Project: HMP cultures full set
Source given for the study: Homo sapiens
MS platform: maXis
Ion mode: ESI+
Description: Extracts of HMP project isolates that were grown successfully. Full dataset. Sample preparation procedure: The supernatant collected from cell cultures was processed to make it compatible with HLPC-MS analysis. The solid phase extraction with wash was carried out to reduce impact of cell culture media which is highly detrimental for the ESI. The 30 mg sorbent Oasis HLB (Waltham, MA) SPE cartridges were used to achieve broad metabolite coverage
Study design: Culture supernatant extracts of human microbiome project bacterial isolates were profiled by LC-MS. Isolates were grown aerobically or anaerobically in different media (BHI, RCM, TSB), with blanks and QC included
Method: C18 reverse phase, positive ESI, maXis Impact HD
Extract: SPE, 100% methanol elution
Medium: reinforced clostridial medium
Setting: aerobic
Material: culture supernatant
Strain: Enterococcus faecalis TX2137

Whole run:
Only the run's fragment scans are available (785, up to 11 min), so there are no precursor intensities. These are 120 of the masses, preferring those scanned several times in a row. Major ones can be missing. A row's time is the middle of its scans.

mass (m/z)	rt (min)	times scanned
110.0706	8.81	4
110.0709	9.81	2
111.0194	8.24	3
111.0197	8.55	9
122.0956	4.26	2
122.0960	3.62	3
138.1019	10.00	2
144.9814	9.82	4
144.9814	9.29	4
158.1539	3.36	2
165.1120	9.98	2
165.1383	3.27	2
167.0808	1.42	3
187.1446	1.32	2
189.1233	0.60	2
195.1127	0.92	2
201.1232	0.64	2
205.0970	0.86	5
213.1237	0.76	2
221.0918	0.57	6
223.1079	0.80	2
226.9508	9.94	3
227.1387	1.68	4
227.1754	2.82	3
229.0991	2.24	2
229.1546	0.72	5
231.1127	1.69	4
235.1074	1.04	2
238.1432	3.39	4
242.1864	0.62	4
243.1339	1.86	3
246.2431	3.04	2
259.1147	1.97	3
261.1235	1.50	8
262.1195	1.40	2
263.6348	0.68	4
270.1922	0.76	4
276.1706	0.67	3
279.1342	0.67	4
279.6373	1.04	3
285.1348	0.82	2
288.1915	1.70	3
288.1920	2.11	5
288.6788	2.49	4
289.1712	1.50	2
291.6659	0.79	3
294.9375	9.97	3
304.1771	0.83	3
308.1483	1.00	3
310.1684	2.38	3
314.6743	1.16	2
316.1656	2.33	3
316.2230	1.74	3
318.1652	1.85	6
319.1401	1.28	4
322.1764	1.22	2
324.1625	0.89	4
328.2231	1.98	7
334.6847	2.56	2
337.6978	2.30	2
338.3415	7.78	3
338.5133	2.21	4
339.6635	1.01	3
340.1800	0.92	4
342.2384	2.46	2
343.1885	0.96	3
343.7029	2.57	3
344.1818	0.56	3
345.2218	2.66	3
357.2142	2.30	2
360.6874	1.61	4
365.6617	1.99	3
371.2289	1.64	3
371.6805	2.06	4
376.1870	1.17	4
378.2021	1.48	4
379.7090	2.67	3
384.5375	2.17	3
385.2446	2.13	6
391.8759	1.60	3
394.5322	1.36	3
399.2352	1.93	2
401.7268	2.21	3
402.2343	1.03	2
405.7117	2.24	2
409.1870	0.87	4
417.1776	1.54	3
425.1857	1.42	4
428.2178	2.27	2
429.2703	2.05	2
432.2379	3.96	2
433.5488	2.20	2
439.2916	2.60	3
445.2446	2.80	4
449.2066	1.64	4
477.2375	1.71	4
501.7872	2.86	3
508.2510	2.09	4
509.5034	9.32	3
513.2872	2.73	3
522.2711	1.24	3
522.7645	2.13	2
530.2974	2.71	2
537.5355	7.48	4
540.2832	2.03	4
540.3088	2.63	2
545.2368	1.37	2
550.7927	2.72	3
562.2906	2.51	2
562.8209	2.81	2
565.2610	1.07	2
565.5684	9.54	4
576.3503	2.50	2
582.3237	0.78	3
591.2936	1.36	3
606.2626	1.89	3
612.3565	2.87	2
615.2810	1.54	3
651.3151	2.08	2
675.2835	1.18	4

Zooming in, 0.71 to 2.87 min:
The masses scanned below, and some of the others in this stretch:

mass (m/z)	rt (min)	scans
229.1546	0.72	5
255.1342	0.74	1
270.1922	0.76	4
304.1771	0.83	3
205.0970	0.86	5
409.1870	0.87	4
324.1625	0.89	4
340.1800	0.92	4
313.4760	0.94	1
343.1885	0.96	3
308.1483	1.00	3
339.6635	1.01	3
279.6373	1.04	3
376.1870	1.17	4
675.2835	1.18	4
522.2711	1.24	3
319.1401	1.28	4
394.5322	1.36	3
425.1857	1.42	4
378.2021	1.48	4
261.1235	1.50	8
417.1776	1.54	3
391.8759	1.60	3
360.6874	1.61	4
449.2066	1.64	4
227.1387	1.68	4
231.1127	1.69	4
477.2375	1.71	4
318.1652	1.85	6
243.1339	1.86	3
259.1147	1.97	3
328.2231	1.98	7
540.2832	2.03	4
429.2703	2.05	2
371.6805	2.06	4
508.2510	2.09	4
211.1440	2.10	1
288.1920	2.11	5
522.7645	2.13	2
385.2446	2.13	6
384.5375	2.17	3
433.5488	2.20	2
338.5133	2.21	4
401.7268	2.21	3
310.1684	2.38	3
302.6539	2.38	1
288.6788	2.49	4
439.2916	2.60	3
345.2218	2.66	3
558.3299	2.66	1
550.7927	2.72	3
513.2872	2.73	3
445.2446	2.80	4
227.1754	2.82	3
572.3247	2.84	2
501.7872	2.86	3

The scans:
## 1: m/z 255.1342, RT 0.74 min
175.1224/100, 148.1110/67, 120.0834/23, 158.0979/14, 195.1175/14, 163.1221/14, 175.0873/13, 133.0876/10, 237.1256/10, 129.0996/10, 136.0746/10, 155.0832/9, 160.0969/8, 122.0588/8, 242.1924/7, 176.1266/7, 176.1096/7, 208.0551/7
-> [M+H]+ of C12H18N2O4, probably pyrraline, NC(CCCCn1c(C=O)ccc1CO)C(=O)O. Confidence 0.83.
Structure candidates for C12H18N2O4 [M+H]+, most likely first:
pyrraline, NC(CCCCn1c(C=O)ccc1CO)C(=O)O (0.83)
other (0.17)

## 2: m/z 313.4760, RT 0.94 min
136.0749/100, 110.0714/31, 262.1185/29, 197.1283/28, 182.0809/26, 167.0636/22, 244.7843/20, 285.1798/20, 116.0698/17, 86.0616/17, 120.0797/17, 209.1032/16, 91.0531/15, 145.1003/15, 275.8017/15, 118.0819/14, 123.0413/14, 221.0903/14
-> Unassigned.

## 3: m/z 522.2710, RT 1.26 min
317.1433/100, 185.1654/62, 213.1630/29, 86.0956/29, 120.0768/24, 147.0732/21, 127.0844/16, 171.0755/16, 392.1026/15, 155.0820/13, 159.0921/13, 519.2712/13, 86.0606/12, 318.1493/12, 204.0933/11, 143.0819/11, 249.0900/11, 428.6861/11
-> Small ions: 86.0956 C5H12N+, 86.0606 C4H8NO+. Often a marker: 86.0956 (leucine or isoleucine immonium); isomers are possible.

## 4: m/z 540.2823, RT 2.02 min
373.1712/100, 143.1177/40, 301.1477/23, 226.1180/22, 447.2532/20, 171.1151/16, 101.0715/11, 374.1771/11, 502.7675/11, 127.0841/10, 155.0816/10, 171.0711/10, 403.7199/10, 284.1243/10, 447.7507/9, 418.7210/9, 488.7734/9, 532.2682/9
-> Small ions: 101.0715 C4H9N2O+.

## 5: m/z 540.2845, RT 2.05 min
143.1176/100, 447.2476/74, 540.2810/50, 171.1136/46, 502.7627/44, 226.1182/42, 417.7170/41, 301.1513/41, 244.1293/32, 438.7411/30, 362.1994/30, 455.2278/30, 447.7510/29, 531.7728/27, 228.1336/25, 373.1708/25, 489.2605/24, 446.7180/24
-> Unassigned.

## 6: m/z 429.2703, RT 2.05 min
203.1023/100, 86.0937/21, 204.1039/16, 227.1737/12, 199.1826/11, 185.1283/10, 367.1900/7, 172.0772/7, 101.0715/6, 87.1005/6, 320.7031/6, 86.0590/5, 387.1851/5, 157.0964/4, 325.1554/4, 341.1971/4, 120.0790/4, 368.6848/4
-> Tentative composition C20H37N4O6+. Confidence 0.80.

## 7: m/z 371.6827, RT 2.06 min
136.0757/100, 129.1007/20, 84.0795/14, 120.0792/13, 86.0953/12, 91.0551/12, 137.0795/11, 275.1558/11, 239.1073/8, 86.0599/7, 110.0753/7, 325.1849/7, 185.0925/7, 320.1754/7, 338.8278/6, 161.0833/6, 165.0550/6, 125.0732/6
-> Small ions: 91.0551 C7H7+, 86.0953 C5H12N+, 86.0599 C4H8NO+, 84.0795 C5H10N+.

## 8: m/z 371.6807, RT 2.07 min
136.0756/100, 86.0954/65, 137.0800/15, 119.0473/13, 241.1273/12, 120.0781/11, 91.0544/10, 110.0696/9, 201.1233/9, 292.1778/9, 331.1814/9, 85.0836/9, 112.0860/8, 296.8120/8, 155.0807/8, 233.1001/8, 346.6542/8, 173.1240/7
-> Small ions: 91.0544 C7H7+, 86.0954 C5H12N+. Often a marker: 86.0954 (leucine or isoleucine immonium); isomers are possible.

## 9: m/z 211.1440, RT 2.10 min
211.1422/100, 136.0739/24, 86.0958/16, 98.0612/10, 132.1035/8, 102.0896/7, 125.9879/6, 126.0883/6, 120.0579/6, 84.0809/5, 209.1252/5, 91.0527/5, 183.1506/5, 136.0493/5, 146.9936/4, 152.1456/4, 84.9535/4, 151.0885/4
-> Composition C11H19N2O2+; not identified further. This scan alone may not settle the call.

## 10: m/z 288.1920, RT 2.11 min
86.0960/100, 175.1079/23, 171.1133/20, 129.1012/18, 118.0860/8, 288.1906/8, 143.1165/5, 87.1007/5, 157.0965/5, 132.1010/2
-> [M+H]+ of C13H25N3O4; a weak lead is Ile-Gly-Val, CCC(C)C(N)C(=O)NCC(=O)NC(C(=O)O)C(C)C or something close to it. Confidence 0.56.

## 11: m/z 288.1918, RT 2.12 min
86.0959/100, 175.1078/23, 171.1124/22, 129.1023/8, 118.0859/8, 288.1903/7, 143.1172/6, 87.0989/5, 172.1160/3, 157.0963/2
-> [M+H]+ of C13H25N3O4; a weak lead is Ile-Gly-Val, CCC(C)C(N)C(=O)NCC(=O)NC(C(=O)O)C(C)C or something close to it. Confidence 0.56.

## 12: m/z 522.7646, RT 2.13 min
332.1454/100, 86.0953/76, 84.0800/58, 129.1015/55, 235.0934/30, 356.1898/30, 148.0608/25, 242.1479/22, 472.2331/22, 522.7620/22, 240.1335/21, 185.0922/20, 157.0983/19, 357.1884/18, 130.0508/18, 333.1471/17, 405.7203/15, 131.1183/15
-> Small ions: 131.1183 C6H15N2O+, 86.0953 C5H12N+, 84.0800 C5H10N+. Often a marker: 86.0953 (leucine or isoleucine immonium), 84.0800 (lysine or pipecolate immonium); isomers are possible.

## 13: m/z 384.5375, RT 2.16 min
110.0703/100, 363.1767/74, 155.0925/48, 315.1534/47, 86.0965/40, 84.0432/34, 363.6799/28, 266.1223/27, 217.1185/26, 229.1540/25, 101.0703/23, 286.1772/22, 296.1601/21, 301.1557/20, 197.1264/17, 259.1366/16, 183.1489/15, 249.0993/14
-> Small ions: 101.0703 C4H9N2O+, 86.0965 C5H12N+. Often a marker: 86.0965 (leucine or isoleucine immonium); isomers are possible.

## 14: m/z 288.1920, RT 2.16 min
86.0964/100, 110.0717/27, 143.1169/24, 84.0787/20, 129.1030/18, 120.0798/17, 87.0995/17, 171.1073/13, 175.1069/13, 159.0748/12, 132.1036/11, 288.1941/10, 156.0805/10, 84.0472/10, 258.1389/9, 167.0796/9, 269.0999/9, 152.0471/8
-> Tentative composition C13H26N3O4+. Confidence 0.57.
Structure candidates for C13H25N3O4 [M+H]+, most likely first:
Leu-Gly-Val, CC(C)CC(N)C(=O)NCC(=O)NC(C(=O)O)C(C)C (0.13)
Gly-Ile-Val, CCC(C)C(NC(=O)CN)C(=O)NC(C(=O)O)C(C)C (0.09)
Ile-Gly-Val, CCC(C)C(N)C(=O)NCC(=O)NC(C(=O)O)C(C)C (0.07)
Gly-Val-Ile, CCC(C)C(NC(=O)C(NC(=O)CN)C(C)C)C(=O)O (0.05)
Val-Gly-Ile, CCC(C)C(NC(=O)CNC(=O)C(N)C(C)C)C(=O)O (0.04)
other (0.62)

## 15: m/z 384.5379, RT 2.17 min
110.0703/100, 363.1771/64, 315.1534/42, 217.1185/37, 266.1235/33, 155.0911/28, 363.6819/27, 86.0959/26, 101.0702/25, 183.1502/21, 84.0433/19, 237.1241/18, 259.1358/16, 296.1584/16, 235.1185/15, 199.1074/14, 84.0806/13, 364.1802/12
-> Small ions: 101.0702 C4H9N2O+, 86.0959 C5H12N+, 84.0806 C5H10N+. Often a marker: 86.0959 (leucine or isoleucine immonium); isomers are possible.

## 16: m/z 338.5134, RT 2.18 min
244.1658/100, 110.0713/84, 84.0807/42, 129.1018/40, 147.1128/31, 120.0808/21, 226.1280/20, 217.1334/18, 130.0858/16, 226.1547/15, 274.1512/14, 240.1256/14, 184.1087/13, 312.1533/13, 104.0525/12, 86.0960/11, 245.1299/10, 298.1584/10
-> Small ions: 86.0960 C5H12N+, 84.0807 C5H10N+. Often a marker: 84.0807 (lysine or pipecolate immonium); isomers are possible.

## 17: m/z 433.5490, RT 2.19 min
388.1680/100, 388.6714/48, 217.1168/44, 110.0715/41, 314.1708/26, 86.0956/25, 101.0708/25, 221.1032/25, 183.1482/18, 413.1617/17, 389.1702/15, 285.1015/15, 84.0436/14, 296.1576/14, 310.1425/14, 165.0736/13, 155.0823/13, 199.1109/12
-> Small ions: 101.0708 C4H9N2O+, 86.0956 C5H12N+. Often a marker: 86.0956 (leucine or isoleucine immonium); isomers are possible.

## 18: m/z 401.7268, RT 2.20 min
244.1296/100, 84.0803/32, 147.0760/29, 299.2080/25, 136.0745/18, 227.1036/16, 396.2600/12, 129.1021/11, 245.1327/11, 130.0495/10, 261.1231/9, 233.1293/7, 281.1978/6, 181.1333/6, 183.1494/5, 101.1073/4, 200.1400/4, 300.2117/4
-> Small ions: 130.0495 C5H8NO3+, 84.0803 C5H10N+. Often a marker: 84.0803 (lysine or pipecolate immonium); isomers are possible.

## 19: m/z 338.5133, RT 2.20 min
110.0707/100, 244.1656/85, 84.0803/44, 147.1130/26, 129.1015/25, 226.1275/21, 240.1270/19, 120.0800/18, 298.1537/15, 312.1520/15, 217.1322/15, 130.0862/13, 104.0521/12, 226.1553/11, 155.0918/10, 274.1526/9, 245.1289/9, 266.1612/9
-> Small ions: 84.0803 C5H10N+. Often a marker: 84.0803 (lysine or pipecolate immonium); isomers are possible.

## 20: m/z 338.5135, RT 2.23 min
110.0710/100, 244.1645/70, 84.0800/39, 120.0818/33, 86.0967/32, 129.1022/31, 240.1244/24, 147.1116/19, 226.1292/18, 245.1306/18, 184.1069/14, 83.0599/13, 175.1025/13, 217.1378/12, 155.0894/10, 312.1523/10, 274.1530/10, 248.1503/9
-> Small ions: 86.0967 C5H12N+, 84.0800 C5H10N+, 83.0599 C4H7N2+. Often a marker: 86.0967 (leucine or isoleucine immonium), 84.0800 (lysine or pipecolate immonium); isomers are possible.

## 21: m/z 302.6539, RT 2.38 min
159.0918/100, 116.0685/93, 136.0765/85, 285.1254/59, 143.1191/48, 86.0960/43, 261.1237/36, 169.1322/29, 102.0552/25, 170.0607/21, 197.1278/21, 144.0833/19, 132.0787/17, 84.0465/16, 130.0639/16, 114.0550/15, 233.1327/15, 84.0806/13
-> Small ions: 102.0552 C4H8NO2+, 86.0960 C5H12N+, 84.0806 C5H10N+. Often a marker: 86.0960 (leucine or isoleucine immonium); isomers are possible.

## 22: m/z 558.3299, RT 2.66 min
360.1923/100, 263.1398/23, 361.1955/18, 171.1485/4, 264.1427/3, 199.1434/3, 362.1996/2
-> [M+H]+ of C29H43N5O6; probably CC(C)C(N)C(=O)NC(C(=O)N1CCCC1C(=O)N1CCCC1C(=O)NC(Cc1ccccc1)C(=O)O)C(C)C or a near isomer. Confidence 0.78.

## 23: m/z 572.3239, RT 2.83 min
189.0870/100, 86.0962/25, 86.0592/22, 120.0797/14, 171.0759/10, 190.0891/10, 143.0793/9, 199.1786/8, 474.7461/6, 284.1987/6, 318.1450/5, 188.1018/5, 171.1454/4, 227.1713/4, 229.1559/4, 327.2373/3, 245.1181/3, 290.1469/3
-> Small ions: 86.0962 C5H12N+, 86.0592 C4H8NO+. Often a marker: 86.0962 (leucine or isoleucine immonium); isomers are possible.

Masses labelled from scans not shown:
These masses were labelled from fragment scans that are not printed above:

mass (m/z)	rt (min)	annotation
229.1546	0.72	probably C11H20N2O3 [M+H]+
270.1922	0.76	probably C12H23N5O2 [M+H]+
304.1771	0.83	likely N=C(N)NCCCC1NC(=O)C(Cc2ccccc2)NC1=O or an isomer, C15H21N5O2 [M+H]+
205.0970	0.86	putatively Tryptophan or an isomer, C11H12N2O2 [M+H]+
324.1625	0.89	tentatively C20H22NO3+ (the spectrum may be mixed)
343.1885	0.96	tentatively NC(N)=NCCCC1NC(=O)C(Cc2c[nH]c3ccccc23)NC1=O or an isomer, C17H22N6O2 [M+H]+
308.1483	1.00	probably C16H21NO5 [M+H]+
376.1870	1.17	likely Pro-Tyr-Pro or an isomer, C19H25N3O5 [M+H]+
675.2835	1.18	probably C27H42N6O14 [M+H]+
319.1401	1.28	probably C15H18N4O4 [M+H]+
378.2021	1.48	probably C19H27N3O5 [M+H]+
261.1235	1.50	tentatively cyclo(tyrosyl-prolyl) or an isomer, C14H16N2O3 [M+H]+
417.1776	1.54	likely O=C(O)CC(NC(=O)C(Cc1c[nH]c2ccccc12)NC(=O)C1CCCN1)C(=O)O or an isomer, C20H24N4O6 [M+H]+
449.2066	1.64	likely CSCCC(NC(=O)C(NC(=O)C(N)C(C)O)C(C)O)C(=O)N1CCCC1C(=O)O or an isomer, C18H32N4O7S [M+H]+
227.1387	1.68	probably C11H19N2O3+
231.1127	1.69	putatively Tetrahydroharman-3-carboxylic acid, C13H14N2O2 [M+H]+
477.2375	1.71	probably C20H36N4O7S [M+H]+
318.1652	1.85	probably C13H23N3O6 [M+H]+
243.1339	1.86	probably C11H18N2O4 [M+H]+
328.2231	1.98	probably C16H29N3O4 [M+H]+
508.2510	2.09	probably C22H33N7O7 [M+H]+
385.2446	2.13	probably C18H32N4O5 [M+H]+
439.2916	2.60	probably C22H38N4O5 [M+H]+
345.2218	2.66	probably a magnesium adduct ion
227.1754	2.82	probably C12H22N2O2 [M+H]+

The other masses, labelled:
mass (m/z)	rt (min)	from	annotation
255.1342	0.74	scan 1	likely pyrraline, C12H18N2O4 [M+H]+
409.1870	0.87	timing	probably [2M+H]+ of the molecule that gives 205.0970 (putatively Tryptophan or an isomer)
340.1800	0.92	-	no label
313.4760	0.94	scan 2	no label
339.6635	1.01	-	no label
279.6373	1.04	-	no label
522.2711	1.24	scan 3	no label
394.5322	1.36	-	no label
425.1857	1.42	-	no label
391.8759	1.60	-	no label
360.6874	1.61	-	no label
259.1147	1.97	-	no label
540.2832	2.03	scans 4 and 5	no label
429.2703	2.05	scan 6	tentatively C20H37N4O6+
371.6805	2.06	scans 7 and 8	no label
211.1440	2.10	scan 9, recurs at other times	probably C11H19N2O2+ (perhaps background, or a peak's tail)
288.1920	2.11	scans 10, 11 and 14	tentatively Ile-Gly-Val or an isomer, C13H25N3O4 [M+H]+
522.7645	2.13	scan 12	no label
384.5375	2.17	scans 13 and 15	no label
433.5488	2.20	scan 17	no label
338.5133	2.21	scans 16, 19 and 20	no label
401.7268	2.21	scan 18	no label
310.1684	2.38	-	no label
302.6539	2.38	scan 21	no label
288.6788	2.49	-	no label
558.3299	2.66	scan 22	likely CC(C)C(N)C(=O)NC(C(=O)N1CCCC1C(=O)N1CCCC1C(=O)NC(Cc1ccccc1)C(=O)O)C(C)C or an isomer, C29H43N5O6 [M+H]+
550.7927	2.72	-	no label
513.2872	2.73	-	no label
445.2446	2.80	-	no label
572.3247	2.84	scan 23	no label
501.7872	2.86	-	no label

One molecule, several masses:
- At 0.86 min, 2 masses probably come from one molecule, putatively Tryptophan or an isomer (C11H12N2O2): 205.0970 [M+H]+ and 409.1870 [2M+H]+.